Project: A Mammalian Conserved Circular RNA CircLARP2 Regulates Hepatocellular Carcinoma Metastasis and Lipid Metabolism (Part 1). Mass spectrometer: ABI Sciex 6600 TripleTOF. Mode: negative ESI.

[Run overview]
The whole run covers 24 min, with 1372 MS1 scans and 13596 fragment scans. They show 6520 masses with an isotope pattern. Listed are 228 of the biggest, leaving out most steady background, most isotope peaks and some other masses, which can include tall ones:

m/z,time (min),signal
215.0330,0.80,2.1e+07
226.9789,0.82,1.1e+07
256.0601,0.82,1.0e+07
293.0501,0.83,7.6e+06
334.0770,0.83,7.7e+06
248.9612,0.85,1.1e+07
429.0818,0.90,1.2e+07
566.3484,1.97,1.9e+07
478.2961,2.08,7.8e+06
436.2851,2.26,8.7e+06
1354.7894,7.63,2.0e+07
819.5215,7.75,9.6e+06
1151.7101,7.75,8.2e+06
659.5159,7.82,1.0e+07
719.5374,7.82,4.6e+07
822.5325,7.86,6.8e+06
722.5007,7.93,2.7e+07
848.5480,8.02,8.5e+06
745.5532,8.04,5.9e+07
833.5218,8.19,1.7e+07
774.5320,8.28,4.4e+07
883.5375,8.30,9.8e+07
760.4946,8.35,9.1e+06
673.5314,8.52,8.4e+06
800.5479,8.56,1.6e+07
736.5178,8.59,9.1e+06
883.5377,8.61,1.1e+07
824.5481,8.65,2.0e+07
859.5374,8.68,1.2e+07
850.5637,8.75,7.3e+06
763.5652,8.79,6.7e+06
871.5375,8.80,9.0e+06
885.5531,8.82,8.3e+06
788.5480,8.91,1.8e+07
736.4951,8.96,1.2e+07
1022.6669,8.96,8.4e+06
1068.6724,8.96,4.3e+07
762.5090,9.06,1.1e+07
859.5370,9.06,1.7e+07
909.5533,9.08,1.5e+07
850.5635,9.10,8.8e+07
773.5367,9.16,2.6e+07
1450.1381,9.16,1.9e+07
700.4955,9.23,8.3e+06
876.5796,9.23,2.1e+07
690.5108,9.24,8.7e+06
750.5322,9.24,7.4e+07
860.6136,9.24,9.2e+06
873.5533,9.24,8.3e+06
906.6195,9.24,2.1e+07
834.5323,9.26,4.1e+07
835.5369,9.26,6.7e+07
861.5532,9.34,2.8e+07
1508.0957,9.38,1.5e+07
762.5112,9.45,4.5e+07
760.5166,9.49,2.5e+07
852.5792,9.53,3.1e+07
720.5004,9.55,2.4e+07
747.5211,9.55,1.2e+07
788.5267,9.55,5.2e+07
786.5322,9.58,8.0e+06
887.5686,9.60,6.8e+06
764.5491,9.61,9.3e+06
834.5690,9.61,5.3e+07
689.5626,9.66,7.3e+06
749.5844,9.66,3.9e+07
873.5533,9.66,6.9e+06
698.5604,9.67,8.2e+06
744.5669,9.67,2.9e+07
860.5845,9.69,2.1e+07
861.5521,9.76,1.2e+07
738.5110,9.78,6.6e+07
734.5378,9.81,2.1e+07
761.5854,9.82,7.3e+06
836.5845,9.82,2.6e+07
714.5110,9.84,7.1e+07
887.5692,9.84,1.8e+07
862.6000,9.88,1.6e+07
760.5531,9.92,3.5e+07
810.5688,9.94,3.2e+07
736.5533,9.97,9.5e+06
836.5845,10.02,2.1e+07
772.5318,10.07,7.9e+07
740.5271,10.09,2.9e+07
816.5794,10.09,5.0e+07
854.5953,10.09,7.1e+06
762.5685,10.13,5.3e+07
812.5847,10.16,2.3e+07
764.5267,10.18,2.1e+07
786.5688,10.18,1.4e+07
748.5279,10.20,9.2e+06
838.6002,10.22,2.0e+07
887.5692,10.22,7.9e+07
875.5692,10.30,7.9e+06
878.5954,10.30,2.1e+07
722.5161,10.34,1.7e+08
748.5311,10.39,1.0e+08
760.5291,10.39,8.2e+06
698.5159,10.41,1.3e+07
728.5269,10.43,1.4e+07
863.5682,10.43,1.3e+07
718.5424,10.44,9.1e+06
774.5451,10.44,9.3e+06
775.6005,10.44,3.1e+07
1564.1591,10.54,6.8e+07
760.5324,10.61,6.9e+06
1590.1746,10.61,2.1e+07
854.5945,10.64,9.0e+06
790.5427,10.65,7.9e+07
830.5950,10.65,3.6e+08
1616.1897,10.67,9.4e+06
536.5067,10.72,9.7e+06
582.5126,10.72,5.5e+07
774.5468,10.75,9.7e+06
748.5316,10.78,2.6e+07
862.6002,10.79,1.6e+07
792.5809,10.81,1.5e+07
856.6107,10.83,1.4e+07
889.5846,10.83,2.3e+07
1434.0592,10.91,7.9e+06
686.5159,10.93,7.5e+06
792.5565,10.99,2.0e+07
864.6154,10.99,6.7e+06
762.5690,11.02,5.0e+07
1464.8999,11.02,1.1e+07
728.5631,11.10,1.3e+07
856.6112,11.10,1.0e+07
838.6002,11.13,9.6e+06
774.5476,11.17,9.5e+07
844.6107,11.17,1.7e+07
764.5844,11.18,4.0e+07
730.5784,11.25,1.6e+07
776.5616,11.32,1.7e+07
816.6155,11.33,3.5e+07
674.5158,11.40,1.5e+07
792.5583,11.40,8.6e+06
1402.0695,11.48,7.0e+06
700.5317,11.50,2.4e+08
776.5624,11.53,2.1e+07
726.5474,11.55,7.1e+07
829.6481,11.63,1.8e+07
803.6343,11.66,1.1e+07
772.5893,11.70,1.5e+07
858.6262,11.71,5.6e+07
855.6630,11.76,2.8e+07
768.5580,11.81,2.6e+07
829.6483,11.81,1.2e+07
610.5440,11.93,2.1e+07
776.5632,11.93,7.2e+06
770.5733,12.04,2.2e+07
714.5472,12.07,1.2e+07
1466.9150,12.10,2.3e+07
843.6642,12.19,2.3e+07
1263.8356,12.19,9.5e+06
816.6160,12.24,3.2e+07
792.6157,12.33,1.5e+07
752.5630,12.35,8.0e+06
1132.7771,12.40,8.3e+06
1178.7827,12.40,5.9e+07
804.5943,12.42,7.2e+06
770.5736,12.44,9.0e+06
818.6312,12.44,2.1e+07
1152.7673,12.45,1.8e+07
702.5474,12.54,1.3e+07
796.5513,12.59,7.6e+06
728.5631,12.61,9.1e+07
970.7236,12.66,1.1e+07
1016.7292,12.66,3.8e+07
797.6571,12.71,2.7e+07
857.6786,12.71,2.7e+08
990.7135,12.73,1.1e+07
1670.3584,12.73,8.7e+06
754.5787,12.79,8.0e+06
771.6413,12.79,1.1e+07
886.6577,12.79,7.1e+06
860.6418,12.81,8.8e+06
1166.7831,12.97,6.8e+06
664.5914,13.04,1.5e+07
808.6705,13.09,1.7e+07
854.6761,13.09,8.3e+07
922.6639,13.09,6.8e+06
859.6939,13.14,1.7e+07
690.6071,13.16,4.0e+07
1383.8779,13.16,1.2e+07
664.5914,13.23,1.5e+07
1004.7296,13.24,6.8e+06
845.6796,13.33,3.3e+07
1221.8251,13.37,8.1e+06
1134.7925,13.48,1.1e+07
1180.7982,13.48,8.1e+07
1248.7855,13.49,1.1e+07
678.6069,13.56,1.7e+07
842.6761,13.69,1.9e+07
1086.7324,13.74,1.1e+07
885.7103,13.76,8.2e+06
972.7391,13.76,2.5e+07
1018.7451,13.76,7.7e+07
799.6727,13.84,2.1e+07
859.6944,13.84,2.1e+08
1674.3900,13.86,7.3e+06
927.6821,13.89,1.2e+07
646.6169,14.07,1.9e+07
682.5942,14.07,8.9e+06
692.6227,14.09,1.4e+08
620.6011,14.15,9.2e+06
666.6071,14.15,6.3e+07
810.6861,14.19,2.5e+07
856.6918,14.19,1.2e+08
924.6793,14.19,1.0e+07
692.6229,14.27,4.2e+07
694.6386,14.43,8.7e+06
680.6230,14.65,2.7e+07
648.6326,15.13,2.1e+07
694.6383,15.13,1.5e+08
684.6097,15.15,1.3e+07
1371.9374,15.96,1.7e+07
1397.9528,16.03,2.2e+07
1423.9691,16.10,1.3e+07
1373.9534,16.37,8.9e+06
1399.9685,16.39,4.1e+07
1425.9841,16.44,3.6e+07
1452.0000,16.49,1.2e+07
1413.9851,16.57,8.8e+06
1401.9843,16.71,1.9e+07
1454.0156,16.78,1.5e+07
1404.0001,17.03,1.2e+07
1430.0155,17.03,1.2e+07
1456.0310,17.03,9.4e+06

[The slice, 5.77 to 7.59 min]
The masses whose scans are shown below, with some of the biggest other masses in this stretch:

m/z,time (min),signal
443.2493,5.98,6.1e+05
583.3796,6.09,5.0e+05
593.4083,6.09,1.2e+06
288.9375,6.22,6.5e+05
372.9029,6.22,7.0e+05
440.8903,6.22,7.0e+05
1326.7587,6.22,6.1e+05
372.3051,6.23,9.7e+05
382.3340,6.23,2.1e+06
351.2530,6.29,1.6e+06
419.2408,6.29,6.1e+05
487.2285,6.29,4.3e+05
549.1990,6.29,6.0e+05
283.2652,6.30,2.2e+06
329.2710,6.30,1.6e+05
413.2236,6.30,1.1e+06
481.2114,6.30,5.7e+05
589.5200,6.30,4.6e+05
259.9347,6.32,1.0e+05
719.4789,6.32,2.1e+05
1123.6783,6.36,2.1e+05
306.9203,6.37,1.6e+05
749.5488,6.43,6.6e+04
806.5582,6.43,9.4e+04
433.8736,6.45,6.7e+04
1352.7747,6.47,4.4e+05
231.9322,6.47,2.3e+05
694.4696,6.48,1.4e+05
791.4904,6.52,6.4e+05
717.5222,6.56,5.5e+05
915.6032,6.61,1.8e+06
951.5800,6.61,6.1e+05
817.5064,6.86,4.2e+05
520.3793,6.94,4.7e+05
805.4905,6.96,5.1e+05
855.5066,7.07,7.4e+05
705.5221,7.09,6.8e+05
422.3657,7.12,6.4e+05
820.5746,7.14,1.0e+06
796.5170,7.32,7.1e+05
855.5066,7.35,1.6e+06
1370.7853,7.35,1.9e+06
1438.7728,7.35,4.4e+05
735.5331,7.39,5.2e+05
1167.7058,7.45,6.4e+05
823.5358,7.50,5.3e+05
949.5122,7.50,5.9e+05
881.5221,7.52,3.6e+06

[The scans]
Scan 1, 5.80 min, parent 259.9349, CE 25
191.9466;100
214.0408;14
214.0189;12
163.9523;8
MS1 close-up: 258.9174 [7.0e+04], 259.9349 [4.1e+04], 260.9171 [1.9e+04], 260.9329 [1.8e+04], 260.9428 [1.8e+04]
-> Reads as inorganic or metal-containing ion.

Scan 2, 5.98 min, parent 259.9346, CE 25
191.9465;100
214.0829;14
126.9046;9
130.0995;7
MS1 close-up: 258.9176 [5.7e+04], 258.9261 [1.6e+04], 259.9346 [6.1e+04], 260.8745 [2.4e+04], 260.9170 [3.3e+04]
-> Reads as inorganic or metal-containing ion.

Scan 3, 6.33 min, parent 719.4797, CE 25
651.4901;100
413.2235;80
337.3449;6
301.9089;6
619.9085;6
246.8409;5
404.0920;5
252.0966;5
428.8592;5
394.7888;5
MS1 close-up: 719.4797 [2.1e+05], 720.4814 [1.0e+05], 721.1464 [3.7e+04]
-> Formula candidates: C40H68N2O7P-, score 0.37. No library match.

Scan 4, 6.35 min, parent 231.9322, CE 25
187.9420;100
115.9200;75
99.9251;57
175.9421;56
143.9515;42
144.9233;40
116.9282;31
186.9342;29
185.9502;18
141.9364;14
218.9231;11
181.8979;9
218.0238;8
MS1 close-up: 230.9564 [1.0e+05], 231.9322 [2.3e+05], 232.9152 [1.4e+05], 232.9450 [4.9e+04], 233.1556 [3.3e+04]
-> Reads as inorganic or metal-containing ion.

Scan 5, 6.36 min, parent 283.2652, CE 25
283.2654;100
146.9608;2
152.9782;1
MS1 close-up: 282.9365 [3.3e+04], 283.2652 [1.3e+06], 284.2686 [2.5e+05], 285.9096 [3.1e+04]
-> The ion is C18H35O2-. This scan alone may not settle the call.

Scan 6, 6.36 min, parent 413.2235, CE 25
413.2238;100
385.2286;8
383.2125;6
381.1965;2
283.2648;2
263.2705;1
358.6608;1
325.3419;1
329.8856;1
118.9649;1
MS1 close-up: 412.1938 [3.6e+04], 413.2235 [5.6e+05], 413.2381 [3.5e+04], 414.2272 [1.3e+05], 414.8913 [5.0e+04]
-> Mass differences fit CO to 385.2286, CH2O to 383.2125, CH4O to 381.1965. No formula scored well. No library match.

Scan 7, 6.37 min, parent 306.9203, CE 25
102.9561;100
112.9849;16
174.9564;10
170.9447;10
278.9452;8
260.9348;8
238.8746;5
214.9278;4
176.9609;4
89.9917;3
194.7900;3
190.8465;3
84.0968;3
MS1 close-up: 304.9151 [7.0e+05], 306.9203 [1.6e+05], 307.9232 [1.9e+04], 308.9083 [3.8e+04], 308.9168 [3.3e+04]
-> Reads as inorganic or metal-containing ion.

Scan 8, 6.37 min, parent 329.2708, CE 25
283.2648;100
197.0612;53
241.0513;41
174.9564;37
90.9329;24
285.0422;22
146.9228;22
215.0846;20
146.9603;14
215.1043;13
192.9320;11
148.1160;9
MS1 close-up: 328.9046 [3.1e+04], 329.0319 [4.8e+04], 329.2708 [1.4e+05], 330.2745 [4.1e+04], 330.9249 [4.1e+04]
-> The ion is C19H37O4-. Much of the strong signal is not assigned to this ion.

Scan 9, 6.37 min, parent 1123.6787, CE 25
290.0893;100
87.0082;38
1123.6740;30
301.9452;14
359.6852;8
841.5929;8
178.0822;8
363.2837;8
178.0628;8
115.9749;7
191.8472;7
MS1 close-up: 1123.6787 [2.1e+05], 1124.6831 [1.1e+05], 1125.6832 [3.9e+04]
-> Tentative composition C55H99N2O21-.
Fragment ions:
  1123.6740 precursor
  841.5929 C43H85O15-
  290.0893 C11H16NO8-
  87.0082 C3H3O3-
Chance of each structure for C55H100N2O21 [M-H]-:
  GM3 d18:1/14:0, CCCCCCCCCCCCCC=CC(O)C(COC1OC(CO)C(OC2OC(CO)C(O)C(OC3(C(=O)O)CC(O)C(NC(C)=O)C(C(O)C(O)CO)O3)C2O)C(O)C1O)NC(=O)CCCCCCCCCCCCC, p=18%
  GM3 d20:1/12:0, CCCCCCCCCCCCCCCC=CC(O)C(COC1OC(CO)C(OC2OC(CO)C(O)C(OC3(C(=O)O)CC(O)C(NC(C)=O)C(C(O)C(O)CO)O3)C2O)C(O)C1O)NC(=O)CCCCCCCCCCC, p=11%
  none of these, p=71%

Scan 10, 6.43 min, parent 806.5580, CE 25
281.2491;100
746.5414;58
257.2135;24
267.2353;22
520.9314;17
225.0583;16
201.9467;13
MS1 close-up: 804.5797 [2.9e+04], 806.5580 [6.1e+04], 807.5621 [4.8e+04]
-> Ion C42H81NO11P-, likely [M+HCOO]- of C41H80NO9P; structure open.
Fragment ions:
  281.2491 C18H33O2-
  257.2135 C15H29O3-

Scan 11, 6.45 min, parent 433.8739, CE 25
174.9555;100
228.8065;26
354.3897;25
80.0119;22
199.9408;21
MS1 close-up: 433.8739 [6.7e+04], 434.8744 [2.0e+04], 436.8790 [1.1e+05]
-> Reads as inorganic or metal-containing ion.

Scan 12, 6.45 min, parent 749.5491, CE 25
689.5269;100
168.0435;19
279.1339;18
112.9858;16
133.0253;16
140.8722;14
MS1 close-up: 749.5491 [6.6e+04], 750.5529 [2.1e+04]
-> Tentative composition C39H78N2O9P-. This scan alone may not settle the call.
Fragment ions:
  689.5269 C37H74N2O7P- loss of C2H4O2
  168.0435 C4H11NO4P-
  133.0253 C3H5N2O4-

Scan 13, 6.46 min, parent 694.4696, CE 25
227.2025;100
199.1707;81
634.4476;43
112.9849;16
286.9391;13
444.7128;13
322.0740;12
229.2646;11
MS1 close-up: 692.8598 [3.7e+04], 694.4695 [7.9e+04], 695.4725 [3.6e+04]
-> [M+HCOO]- of PC 12:0_14:0, C34H68NO8P (rule-based lipid annotation).
Fragment ions:
  634.4476 C33H65NO8P- loss of C2H4O2
  227.2025 C14H27O2-
  199.1707 C12H23O2-

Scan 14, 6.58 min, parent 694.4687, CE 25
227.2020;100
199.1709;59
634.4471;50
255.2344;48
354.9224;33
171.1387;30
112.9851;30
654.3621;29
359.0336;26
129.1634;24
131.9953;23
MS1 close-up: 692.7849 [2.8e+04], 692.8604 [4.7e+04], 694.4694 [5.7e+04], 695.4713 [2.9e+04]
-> phosphatidylcholine; PC 26:0; C34H68NO8P; [M+HCOO]-.
Fragment ions:
  634.4471 C33H65NO8P- loss of C2H4O2
  255.2344 C16H31O2-
  227.2020 C14H27O2-
  199.1709 C12H23O2-
  171.1387 C10H19O2-

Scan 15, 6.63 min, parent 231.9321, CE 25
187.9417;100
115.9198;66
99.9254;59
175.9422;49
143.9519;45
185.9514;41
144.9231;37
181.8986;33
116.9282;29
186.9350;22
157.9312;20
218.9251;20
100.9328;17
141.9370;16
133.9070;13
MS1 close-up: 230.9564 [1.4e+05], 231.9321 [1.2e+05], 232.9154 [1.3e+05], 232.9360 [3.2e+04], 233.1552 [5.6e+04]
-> Reads as inorganic or metal-containing ion.

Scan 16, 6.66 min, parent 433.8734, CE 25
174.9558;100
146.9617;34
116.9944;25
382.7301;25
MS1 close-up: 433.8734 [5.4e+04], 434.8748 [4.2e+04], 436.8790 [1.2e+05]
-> Reads as inorganic or metal-containing ion.

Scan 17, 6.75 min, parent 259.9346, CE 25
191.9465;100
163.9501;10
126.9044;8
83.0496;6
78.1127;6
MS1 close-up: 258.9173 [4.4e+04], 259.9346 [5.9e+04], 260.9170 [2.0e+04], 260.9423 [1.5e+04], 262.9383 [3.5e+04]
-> Reads as inorganic or metal-containing ion.

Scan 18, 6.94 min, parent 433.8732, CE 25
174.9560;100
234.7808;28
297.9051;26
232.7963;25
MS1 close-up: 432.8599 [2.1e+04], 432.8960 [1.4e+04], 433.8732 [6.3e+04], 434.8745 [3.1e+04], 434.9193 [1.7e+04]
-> Reads as inorganic or metal-containing ion.

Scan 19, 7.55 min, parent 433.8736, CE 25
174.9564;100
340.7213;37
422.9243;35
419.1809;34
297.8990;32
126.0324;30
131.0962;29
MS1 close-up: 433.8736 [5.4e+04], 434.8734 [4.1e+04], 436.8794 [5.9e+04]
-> Reads as inorganic or metal-containing ion.

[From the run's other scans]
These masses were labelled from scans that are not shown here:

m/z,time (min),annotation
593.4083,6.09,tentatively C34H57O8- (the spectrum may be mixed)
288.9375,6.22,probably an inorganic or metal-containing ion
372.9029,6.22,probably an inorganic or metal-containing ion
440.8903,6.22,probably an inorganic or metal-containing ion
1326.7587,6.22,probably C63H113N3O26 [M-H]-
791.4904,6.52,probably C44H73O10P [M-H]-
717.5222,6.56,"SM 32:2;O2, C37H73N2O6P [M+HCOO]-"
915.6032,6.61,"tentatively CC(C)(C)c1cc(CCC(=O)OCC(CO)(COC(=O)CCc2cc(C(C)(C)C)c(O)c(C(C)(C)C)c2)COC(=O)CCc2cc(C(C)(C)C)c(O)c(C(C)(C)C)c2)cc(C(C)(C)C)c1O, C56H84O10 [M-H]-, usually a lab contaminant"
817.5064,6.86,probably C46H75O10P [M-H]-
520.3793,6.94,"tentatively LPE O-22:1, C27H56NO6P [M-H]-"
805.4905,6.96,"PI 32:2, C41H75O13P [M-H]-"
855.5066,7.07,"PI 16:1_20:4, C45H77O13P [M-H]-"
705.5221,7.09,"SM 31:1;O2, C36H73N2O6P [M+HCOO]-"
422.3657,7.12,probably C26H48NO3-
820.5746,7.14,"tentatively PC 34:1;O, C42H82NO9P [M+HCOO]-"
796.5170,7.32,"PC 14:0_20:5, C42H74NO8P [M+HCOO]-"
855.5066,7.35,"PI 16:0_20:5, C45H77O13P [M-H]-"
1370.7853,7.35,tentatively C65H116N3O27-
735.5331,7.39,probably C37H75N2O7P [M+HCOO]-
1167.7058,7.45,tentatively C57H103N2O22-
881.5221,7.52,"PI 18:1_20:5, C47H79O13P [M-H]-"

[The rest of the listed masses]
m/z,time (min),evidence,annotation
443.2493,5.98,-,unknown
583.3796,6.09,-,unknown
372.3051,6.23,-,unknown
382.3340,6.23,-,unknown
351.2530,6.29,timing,probably [M-H+HCOONa]- of the molecule that gives 283.2652 (C18H36O2)
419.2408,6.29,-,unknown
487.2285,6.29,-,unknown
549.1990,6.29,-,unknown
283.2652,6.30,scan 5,"probably C18H35O2-, which with 351.2530 and 589.5200 fits [M-H]- of C18H36O2"
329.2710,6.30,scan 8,probably C19H37O4- (the spectrum may be mixed)
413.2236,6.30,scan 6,unknown
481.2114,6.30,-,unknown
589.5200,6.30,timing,probably [2M+Na-2H]- of the molecule that gives 283.2652 (C18H36O2)
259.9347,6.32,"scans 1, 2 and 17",probably an inorganic or metal-containing ion
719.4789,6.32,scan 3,unknown
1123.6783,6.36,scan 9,tentatively C55H99N2O21-
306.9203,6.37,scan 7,probably an inorganic or metal-containing ion
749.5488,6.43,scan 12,tentatively C39H78N2O9P-
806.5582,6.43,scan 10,probably C41H80NO9P [M+HCOO]-
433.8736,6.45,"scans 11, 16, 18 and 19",probably an inorganic or metal-containing ion
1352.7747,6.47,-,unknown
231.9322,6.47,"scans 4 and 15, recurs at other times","probably an inorganic or metal-containing ion (perhaps background, or a peak's tail)"
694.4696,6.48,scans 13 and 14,"PC 12:0_14:0, C34H68NO8P [M+HCOO]-"
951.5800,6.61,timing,"probably [M+Cl]- of the molecule that gives 915.6032 (C56H84O10), usually a lab contaminant"
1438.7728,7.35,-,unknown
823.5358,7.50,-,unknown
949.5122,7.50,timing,probably [M-H+HCOONa]- of the molecule that gives 881.5221 (PI 18:1_20:5)

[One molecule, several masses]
- At 6.30 min, 3 masses probably come from one molecule, C18H36O2: 283.2652 [M-H]-, 351.2530 [M-H+HCOONa]- and 589.5200 [2M+Na-2H]-.
- At 6.61 min, 2 masses probably come from one molecule, tentatively CC(C)(C)c1cc(CCC(=O)OCC(CO)(COC(=O)CCc2cc(C(C)(C)C)c(O)c(C(C)(C)C)c2)COC(=O)CCc2cc(C(C)(C)C)c(O)c(C(C)(C)C)c2)cc(C(C)(C)C)c1O (C56H84O10), usually a lab contaminant: 915.6032 [M-H]- and 951.5800 [M+Cl]-.
- At 7.52 min, 2 masses probably come from one molecule, PI 18:1_20:5 (C47H79O13P): 881.5221 [M-H]- and 949.5122 [M-H+HCOONa]-.